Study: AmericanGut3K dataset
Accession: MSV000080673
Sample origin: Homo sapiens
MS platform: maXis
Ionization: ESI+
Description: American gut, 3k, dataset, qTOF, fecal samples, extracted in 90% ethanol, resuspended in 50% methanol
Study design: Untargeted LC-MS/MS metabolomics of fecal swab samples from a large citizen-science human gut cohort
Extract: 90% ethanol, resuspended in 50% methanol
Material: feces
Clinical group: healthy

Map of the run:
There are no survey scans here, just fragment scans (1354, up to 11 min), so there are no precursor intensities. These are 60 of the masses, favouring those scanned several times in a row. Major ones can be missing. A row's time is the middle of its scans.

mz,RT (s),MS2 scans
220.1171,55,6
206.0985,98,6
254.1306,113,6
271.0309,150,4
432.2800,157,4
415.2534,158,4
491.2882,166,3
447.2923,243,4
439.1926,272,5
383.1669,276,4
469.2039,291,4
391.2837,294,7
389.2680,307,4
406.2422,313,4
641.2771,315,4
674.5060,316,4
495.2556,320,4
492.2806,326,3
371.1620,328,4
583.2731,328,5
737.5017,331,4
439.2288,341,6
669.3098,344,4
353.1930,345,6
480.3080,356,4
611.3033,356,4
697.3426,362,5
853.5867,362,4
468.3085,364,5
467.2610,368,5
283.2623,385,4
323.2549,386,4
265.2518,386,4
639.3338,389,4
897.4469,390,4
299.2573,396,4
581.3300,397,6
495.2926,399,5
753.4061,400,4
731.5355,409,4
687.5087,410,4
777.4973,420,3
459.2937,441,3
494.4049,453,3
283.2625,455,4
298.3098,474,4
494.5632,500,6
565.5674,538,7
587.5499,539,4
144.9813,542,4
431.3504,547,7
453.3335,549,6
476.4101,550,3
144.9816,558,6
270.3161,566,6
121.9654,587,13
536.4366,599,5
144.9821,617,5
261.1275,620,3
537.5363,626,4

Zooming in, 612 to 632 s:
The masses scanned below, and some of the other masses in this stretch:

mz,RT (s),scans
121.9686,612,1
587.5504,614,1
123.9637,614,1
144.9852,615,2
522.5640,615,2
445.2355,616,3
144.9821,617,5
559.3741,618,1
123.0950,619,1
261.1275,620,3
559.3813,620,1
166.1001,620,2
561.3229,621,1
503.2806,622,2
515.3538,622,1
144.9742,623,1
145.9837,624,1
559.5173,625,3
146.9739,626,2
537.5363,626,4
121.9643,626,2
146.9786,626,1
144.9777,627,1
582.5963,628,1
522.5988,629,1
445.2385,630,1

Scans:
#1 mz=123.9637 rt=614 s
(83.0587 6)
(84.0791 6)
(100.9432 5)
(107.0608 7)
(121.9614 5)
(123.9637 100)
Reads as inorganic or metal-containing ion. This scan alone may not settle the call. Confidence 0.64.

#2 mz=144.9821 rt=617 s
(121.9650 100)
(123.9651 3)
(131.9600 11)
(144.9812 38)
Reads as inorganic or metal-containing ion. Confidence 0.80.

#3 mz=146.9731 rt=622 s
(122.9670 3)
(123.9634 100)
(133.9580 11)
Reads as inorganic or metal-containing ion. Confidence 0.80.

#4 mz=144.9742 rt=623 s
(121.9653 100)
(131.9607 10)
Reads as inorganic or metal-containing ion. Confidence 0.80.

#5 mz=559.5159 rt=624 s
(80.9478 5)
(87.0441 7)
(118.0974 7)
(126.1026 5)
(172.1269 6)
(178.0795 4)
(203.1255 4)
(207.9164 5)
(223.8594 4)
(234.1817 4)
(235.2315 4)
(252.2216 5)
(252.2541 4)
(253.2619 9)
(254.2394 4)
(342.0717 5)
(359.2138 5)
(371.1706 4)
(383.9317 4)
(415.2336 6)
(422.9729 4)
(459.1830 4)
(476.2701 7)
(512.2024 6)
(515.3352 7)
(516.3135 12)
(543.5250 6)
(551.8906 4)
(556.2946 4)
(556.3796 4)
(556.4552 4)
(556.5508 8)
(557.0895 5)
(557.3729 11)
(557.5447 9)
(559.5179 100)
Ion formula probably C34H68N2NaO2+. Another ion of the same compound would help confirm this.

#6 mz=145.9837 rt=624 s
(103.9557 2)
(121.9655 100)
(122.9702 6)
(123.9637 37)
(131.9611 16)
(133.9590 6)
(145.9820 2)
Reads as inorganic or metal-containing ion. Confidence 0.80.

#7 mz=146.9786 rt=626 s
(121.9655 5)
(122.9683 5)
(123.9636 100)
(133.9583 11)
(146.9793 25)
Reads as inorganic or metal-containing ion. Confidence 0.80.

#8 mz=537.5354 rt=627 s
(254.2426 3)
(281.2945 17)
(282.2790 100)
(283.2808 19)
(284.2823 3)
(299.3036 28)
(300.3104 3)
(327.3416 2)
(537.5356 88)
[M+H]+ of C34H68N2O2; a weak lead is N-[2-(hexadecanoylamino)ethyl]hexadecanamide, CCCCCCCCCCCCCCCC(=O)NCCNC(=O)CCCCCCCCCCCCCCC or something close to it. Confidence 0.68.
Fragment ions: 537.5356: C34H69N2O2+ precursor; 299.3036: C18H39N2O+; 282.2790: C18H36NO+; 281.2945: C18H37N2+

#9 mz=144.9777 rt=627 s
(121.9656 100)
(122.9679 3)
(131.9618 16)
Reads as inorganic or metal-containing ion. This scan alone may not settle the call. Confidence 0.53.

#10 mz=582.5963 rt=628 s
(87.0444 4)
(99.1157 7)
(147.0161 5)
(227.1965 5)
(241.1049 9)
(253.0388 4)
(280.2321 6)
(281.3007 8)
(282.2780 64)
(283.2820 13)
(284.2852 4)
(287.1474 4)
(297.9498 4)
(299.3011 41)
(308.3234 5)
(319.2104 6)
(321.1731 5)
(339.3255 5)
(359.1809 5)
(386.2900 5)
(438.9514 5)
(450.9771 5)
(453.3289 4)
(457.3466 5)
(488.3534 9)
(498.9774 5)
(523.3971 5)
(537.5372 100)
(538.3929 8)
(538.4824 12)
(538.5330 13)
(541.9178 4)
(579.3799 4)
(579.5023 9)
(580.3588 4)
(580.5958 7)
[M+NH4]+ of C36H72N2O2; a weak lead is N-[2-(hexadecanoylamino)ethyl]octadecanamide, CCCCCCCCCCCCCCCCCC(=O)NCCNC(=O)CCCCCCCCCCCCCCC or something close to it. This scan alone may not settle the call. Confidence 0.50.
Fragment ions: 537.5372: C34H69N2O2+; 339.3255: C22H43O2+; 282.2780: C18H36NO+; 99.1157: C7H15+

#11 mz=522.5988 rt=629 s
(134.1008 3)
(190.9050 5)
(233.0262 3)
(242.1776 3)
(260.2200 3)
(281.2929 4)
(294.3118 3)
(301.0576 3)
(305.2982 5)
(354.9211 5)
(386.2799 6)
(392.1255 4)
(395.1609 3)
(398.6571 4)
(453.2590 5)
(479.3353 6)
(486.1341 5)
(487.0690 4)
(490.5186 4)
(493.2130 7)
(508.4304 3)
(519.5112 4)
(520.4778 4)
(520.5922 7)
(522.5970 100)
Ion formula probably C36H76N+. This scan alone may not settle the call.

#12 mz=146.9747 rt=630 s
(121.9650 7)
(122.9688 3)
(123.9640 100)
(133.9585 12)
Reads as inorganic or metal-containing ion. Confidence 0.80.

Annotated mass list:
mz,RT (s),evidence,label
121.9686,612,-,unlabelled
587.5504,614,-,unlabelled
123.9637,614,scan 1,probably an inorganic or metal-containing ion
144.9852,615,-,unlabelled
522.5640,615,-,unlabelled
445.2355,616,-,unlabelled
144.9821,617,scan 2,probably an inorganic or metal-containing ion
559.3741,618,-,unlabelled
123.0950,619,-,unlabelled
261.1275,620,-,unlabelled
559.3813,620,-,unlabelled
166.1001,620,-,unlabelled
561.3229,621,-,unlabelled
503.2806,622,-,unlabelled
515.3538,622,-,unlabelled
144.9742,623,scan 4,probably an inorganic or metal-containing ion
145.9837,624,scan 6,probably an inorganic or metal-containing ion
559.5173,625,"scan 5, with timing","probably [M+Na]+ of the molecule that gives 537.5363 (tentatively N-[2-(hexadecanoylamino)ethyl]hexadecanamide or an isomer), usually a lab contaminant"
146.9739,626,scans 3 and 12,probably an inorganic or metal-containing ion
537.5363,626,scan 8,"tentatively N-[2-(hexadecanoylamino)ethyl]hexadecanamide or an isomer, C34H68N2O2 [M+H]+, usually a lab contaminant"
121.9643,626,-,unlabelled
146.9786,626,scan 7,probably an inorganic or metal-containing ion
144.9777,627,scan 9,probably an inorganic or metal-containing ion
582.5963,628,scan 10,"tentatively N-[2-(hexadecanoylamino)ethyl]octadecanamide or an isomer, C36H72N2O2 [M+NH4]+, usually a lab contaminant"
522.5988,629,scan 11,tentatively C36H76N+
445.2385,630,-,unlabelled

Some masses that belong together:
- At 626 s, 2 masses probably come from one molecule, tentatively N-[2-(hexadecanoylamino)ethyl]hexadecanamide or an isomer (C34H68N2O2), usually a lab contaminant: 537.5363 [M+H]+ and 559.5173 [M+Na]+.